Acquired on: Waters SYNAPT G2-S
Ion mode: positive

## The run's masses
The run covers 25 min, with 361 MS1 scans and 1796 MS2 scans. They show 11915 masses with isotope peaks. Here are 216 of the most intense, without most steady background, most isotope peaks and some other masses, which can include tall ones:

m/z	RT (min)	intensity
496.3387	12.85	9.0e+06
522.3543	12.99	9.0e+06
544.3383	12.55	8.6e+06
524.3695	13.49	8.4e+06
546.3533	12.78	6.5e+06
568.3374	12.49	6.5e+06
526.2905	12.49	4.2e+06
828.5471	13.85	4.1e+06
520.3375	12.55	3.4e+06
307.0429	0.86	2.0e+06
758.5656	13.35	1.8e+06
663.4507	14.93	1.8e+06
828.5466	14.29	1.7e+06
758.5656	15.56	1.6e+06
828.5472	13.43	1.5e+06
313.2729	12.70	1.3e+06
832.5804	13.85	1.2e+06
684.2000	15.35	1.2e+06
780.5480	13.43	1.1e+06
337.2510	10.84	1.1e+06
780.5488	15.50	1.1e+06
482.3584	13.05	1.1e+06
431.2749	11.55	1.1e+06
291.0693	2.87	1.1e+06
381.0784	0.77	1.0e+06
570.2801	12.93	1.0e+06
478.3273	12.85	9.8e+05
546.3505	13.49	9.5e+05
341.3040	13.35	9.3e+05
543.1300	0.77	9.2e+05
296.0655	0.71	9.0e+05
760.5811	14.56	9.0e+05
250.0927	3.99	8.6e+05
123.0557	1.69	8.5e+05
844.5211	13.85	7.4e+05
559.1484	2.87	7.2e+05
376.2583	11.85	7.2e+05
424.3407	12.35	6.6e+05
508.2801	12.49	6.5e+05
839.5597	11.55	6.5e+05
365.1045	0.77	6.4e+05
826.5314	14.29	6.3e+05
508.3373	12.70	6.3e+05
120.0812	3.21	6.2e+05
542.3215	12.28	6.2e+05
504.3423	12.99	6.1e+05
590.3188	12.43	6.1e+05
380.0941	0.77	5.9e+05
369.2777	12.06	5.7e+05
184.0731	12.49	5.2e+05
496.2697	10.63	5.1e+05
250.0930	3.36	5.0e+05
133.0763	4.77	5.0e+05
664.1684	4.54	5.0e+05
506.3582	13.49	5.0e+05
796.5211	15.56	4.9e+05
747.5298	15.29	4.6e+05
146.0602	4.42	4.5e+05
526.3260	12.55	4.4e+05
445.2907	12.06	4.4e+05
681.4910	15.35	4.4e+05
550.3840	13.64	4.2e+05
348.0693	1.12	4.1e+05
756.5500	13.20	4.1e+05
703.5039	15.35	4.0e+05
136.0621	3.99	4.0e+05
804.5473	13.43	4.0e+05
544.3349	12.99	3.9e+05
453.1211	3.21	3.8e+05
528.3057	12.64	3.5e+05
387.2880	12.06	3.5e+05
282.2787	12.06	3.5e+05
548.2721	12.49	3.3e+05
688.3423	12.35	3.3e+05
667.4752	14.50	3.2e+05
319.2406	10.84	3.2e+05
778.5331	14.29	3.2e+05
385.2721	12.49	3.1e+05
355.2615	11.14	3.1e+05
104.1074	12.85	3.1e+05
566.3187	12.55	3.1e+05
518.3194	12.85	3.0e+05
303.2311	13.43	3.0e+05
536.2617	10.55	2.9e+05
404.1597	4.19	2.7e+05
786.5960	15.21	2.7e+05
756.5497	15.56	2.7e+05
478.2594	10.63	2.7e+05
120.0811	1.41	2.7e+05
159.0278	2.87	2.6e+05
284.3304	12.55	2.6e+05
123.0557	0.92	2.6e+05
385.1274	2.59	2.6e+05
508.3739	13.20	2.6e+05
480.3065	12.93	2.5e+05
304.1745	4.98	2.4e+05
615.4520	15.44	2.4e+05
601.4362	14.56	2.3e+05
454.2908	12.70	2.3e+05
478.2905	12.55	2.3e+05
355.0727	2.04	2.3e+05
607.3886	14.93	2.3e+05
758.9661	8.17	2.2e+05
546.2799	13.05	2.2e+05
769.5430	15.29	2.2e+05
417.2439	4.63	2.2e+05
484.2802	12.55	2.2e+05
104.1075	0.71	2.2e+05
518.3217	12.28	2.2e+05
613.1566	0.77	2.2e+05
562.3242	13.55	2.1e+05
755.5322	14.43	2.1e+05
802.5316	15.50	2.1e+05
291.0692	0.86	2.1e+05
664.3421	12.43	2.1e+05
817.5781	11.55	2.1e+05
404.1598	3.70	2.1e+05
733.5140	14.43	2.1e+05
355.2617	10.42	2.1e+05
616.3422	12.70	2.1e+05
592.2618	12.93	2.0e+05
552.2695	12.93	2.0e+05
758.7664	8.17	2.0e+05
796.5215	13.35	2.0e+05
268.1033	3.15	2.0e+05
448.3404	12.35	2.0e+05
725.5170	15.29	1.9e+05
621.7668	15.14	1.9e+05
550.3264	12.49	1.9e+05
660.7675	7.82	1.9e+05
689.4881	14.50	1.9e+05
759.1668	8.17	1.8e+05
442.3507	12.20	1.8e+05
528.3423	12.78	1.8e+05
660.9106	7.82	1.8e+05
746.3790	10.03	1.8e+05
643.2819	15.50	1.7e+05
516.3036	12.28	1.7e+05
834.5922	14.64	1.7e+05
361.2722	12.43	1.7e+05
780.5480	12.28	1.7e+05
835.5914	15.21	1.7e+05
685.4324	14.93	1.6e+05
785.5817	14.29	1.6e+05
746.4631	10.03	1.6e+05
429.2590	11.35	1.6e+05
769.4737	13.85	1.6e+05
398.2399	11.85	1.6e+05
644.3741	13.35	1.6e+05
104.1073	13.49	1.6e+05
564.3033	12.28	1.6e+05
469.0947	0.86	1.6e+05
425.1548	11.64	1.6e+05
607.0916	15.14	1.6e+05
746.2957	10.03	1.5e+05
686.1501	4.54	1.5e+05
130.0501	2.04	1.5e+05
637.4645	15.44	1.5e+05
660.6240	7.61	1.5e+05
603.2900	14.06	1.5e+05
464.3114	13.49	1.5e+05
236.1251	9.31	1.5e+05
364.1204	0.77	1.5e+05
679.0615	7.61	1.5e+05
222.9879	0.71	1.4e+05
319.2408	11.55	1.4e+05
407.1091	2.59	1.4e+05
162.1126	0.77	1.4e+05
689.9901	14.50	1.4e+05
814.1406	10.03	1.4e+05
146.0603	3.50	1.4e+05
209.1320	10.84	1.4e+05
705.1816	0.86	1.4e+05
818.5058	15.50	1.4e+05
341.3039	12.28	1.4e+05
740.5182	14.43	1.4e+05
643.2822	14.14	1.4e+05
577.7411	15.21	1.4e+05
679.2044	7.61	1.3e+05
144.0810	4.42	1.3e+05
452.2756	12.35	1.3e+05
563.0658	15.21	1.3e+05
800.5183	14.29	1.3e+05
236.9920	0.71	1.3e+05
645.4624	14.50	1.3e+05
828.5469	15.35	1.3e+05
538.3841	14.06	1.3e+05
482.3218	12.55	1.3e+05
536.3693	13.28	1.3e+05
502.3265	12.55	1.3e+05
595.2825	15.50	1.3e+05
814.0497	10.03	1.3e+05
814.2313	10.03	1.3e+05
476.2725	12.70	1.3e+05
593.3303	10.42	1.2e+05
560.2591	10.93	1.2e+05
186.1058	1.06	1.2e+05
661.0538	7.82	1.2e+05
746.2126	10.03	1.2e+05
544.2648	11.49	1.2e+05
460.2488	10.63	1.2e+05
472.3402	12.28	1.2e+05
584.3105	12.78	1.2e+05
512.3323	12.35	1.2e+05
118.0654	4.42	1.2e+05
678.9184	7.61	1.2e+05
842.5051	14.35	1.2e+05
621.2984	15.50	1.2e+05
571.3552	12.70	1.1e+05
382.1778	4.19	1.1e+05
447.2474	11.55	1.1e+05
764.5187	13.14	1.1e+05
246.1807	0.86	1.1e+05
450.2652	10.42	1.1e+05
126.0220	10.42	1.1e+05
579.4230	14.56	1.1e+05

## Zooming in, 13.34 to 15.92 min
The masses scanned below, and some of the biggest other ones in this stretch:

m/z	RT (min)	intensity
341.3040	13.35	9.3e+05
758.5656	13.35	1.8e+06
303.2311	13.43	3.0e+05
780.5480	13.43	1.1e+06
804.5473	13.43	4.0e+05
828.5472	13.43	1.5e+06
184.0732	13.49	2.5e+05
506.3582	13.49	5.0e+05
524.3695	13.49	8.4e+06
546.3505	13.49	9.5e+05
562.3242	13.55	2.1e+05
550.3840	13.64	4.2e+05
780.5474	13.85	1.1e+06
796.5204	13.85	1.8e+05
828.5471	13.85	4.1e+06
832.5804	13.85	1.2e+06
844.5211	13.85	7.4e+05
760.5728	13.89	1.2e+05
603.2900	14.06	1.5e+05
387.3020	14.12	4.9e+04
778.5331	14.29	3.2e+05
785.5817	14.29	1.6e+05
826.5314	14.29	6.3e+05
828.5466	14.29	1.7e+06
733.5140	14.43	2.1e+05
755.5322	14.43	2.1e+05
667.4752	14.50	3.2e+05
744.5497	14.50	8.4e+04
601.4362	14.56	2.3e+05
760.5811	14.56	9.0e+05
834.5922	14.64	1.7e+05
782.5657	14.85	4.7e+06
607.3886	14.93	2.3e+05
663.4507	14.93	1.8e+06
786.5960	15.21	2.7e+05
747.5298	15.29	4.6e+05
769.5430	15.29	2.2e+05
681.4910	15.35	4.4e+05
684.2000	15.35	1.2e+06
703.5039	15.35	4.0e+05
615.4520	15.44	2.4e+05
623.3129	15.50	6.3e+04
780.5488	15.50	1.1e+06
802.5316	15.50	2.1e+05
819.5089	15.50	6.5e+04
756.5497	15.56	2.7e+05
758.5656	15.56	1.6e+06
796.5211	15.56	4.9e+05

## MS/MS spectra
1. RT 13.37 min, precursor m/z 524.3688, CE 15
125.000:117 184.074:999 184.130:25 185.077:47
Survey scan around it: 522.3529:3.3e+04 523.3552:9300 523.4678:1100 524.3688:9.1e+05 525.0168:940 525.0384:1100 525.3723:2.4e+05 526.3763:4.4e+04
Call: The ion is C26H55NO7P+. Class: Glycerophospholipids.
Peak assignments: 125.000 C2H6O4P+ | 184.074 C5H15NO4P+

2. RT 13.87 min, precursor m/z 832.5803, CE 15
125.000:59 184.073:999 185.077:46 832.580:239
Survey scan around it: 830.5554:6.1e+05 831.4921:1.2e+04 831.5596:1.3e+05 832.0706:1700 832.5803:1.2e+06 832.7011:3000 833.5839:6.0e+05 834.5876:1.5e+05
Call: The ion is C46H84NNaO8P+. Class: Glycerophospholipids. This ion alone may not settle the call.

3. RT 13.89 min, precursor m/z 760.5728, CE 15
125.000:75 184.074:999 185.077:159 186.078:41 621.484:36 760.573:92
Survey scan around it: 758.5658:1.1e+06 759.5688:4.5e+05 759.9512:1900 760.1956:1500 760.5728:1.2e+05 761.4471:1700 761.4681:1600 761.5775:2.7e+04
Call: Tentatively the lipid PC 34:2 (C42H80NO8P, [M+H]+). What was isolated is the M+2 isotope of that ion.

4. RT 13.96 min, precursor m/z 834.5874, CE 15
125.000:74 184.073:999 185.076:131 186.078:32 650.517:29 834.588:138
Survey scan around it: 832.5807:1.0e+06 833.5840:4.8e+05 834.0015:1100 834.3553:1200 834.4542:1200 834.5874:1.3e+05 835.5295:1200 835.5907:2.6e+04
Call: [M+H]+ of PC 40:7, C48H82NO8P. What was isolated is the M+2 isotope of that ion.

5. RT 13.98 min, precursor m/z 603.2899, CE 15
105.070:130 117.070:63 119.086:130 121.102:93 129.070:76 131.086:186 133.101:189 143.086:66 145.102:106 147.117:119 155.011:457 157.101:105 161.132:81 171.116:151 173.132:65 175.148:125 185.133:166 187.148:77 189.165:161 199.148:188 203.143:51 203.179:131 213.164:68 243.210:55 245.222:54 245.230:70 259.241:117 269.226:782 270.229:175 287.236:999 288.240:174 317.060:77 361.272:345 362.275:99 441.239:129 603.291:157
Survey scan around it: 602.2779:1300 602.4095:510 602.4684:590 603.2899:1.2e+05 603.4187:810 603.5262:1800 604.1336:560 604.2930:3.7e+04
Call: Ion formula probably C29H48O11P+.
Peak assignments: 105.070 C8H9+ | 117.070 C9H9+ | 119.086 C9H11+ | 121.102 C9H13+ | 129.070 C10H9+ | 131.086 C10H11+ | 133.101 C10H13+ | 143.086 C11H11+ | 145.102 C11H13+ | 147.117 C11H15+ | 155.011 C3H8O5P+ | 157.101 C12H13+ | 161.132 C12H17+ | 173.132 C13H17+ | 175.148 C13H19+ | 185.133 C14H17+ | 187.148 C14H19+ | 189.165 C14H21+ | 199.148 C15H19+ | 203.143 C14H19O+ | 213.164 C16H21+ | 269.226 C20H29+ | 603.291 C29H48O11P+ precursor

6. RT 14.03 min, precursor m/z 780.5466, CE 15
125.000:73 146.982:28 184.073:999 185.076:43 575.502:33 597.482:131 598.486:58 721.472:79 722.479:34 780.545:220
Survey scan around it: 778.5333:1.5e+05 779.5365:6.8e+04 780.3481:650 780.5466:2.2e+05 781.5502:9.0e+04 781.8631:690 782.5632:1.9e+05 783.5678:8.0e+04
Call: Ion formula probably C42H80NNaO8P+. Class: Glycerophospholipids.

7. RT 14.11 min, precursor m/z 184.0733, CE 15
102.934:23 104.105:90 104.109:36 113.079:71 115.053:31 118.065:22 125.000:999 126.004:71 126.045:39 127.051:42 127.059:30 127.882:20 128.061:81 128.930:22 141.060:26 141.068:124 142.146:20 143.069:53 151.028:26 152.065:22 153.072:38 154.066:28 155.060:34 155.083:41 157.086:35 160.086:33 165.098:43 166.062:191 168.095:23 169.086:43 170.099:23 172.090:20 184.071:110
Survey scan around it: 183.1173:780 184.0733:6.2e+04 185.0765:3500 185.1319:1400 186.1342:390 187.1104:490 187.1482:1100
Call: The ion is C5H15NO4P+. A better scan would help confirm this.
Peak assignments: 125.000 C2H6O4P+ loss of C3H9N | 141.068 C4H14O3P+ loss of HNCO

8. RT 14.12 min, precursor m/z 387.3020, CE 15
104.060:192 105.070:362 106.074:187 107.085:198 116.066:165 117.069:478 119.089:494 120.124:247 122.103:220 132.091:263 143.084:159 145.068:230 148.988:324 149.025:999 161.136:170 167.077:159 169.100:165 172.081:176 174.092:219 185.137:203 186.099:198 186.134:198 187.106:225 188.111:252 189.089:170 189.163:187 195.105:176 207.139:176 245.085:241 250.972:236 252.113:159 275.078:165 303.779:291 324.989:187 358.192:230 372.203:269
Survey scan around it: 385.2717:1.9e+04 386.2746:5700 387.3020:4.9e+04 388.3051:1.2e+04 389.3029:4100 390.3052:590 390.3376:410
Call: Small ions: 107.085 C8H11+, 105.070 C8H9+.

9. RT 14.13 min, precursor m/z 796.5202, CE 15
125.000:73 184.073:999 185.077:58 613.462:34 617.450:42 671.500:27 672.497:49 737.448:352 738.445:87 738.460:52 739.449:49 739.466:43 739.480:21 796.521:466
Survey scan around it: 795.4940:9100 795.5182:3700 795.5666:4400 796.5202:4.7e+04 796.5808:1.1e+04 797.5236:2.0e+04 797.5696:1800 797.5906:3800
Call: Likely the lipid PC 34:2 (C42H80NO8P, [M+K]+). This ion alone may not settle the call.
Peak assignments: 738.445 C38H70KNO8P+ loss of C4H10 | 739.466 C39H73KO8P+ loss of C3H7N | 796.521 C42H80KNO8P+ precursor

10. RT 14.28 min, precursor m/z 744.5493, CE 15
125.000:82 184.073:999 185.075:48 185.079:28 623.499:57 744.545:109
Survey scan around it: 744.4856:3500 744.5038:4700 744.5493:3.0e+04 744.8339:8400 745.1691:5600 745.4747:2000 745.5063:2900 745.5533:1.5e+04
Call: C41H79NO8P+; most likely C41H78NO8P as [M+H]+. No structure assigned. Class: Glycerophospholipids.
Peak assignments: 125.000 C2H6O4P+ | 184.073 C5H15NO4P+ | 623.499 C34H72O7P+

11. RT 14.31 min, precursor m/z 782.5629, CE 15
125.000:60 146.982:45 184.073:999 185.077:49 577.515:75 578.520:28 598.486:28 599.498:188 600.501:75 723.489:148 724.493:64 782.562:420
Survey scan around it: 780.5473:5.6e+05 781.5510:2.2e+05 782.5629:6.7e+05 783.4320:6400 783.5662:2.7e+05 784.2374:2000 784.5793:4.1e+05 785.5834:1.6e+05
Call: Ion formula probably C42H82NNaO8P+. Class: Glycerophospholipids.
Peak assignments: 146.982 C2H5NaO4P+ | 577.515 C35H70NaO4+ | 782.562 C42H82NNaO8P+ precursor

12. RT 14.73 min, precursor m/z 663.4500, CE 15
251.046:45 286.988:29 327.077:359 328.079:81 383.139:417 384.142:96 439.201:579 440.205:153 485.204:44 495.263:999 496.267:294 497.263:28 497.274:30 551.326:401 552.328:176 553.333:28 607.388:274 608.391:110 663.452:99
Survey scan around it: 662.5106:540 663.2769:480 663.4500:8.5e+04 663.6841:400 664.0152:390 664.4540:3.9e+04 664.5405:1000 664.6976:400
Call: The ion is C42H64O4P+. A better scan would help confirm this.

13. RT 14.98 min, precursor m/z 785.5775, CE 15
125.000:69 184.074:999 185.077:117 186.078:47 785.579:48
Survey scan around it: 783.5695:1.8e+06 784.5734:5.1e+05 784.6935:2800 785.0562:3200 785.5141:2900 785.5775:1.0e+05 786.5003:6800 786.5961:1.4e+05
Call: Ion formula probably C43H82N2O8P+. This ion alone may not settle the call.
Peak assignments: 125.000 C2H6O4P+ | 184.074 C5H15NO4P+ | 785.579 C43H82N2O8P+ precursor

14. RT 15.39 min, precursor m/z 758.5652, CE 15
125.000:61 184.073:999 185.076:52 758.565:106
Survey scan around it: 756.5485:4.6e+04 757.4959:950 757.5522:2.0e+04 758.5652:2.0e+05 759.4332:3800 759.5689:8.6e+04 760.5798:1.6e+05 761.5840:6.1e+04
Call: [M+H]+ of PC 34:2, C42H80NO8P.
Peak assignments: 125.000 C2H6O4P+ | 184.073 C5H15NO4P+ | 758.565 C42H81NO8P+ precursor

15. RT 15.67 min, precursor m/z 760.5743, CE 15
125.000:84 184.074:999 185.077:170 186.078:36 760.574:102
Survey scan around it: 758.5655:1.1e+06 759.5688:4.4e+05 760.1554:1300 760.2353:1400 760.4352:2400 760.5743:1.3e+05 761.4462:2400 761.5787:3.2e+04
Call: Likely the lipid PC 34:2 (C42H80NO8P, [M+H]+). What was isolated is the M+2 isotope of that ion.

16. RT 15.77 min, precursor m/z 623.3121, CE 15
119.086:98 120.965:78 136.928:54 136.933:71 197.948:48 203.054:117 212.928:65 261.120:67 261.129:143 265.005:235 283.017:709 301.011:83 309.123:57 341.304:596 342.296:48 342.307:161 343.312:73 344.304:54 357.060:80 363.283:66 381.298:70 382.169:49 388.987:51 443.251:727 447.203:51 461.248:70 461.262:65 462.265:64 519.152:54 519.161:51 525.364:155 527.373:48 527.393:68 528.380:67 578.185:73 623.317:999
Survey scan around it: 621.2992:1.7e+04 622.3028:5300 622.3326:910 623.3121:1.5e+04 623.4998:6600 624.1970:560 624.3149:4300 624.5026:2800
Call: Ion formula probably C27H53NaO12P+.

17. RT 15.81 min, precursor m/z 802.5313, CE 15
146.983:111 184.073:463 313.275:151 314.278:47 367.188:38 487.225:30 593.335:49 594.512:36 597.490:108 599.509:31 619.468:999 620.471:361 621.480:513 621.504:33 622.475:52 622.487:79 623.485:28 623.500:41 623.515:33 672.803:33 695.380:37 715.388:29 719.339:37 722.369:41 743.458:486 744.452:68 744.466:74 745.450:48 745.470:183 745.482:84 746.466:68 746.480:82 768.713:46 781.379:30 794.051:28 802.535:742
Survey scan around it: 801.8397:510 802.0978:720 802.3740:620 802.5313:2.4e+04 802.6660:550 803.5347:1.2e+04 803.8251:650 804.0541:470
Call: This mass peaks at the same time as that of scan 14, and together they fit one molecule, C42H80NO8P, as [M+H]+ there and [M+2Na-H]+ here. Without that clue: The ion is C44H78NNaO8P+. Class: Glycerophospholipids.
Peak assignments: 146.983 C2H5NaO4P+ | 313.275 C19H37O3+ | 597.490 C39H65O4+ | 745.470 C40H69NNaO8P+• | 745.482 C41H71NaO8P+ loss of C3H7N | 802.535 C44H78NNaO8P+ precursor

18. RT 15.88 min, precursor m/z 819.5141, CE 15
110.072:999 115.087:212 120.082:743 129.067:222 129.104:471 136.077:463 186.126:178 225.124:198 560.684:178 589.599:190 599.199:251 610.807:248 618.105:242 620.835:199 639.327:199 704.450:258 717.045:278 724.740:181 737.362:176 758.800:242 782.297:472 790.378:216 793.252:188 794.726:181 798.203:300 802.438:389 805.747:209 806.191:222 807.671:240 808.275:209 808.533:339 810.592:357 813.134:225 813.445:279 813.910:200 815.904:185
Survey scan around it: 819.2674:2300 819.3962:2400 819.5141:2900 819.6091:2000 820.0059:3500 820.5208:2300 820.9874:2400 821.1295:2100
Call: Small ions: 120.082 C8H10N+, 115.087 C5H11N2O+. Possible markers: 120.082 (phenylalanine immonium). The spectrum may be mixed.

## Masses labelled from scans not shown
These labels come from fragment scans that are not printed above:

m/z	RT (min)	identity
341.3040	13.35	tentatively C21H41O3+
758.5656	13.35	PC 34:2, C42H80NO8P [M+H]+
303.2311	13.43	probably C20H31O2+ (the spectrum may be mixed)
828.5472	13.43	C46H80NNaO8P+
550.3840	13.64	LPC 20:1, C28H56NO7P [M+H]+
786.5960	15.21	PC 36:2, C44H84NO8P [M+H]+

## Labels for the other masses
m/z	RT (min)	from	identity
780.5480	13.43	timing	probably [M+Na]+ of the molecule that gives 758.5656 (PC 34:2)
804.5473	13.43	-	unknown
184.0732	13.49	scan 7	probably C5H15NO4P+
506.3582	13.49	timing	probably [M+H-H2O]+ of the molecule that gives 524.3695 (C26H54NO7P)
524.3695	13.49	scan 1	C26H55NO7P+, which with 546.3505, 562.3242 and 506.3582 fits [M+H]+ of C26H54NO7P
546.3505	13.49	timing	probably [M+Na]+ of the molecule that gives 524.3695 (C26H54NO7P)
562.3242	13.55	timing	probably [M+K]+ of the molecule that gives 524.3695 (C26H54NO7P)
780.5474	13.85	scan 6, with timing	probably [M+Na]+ of the molecule that gives 796.5204 (likely PC 34:2)
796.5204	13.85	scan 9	likely PC 34:2, C42H80NO8P [M+K]+
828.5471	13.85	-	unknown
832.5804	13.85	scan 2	probably C46H84NNaO8P+
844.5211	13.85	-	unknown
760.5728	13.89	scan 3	perhaps an isotope peak of C42H81NO8P+
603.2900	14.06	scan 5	tentatively C29H48O11P+
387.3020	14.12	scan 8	unknown
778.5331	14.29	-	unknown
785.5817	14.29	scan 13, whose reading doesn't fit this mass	unknown
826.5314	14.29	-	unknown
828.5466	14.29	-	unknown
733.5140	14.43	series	likely a PEG-type polymer or detergent, in a series 44.026 Da apart in neutral mass
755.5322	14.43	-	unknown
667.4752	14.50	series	likely a PEG-type polymer or detergent, in a series 44.026 Da apart in neutral mass
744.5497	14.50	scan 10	probably C41H78NO8P [M+H]+
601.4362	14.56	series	likely a PEG-type polymer or detergent, in a series 44.026 Da apart in neutral mass
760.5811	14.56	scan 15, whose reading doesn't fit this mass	unknown
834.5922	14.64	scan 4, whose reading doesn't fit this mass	unknown
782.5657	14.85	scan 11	tentatively C42H82NNaO8P+
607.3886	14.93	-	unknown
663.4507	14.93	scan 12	probably C42H64O4P+
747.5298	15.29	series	likely a PEG-type polymer or detergent, in a series 44.026 Da apart in neutral mass
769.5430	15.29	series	likely a PEG-type polymer or detergent, in a series 44.026 Da apart in neutral mass
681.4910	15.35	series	likely a PEG-type polymer or detergent, in a series 44.026 Da apart in neutral mass
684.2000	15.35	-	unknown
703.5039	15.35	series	likely a PEG-type polymer or detergent, in a series 44.026 Da apart in neutral mass
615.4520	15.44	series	likely a PEG-type polymer or detergent, in a series 44.026 Da apart in neutral mass
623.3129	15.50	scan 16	tentatively C27H53NaO12P+
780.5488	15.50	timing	probably [M+Na]+ of the molecule that gives 758.5656 (PC 34:2)
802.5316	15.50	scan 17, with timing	C44H78NNaO8P+, though it may just be [M+2Na-H]+ of the molecule that gives 758.5656 (PC 34:2)
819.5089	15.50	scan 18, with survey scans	probably an isotope peak of 818.5058
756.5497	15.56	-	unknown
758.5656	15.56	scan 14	PC 34:2, C42H80NO8P [M+H]+
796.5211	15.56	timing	probably [M+K]+ of the molecule that gives 758.5656 (PC 34:2)

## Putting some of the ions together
- At 13.35 min, 2 masses probably come from one molecule, PC 34:2 (C42H80NO8P): 758.5656 [M+H]+ and 780.5480 [M+Na]+.
- At 13.49 min, 4 masses probably come from one molecule, C26H54NO7P: 524.3695 [M+H]+, 546.3505 [M+Na]+, 562.3242 [M+K]+ and 506.3582 [M+H-H2O]+.
- At 13.85 min, 2 masses probably come from one molecule, likely PC 34:2 (C42H80NO8P): 796.5204 [M+K]+ and 780.5474 [M+Na]+.
- At 15.56 min, 3 masses probably come from one molecule, PC 34:2 (C42H80NO8P): 758.5656 [M+H]+, 780.5488 [M+Na]+ and 796.5211 [M+K]+.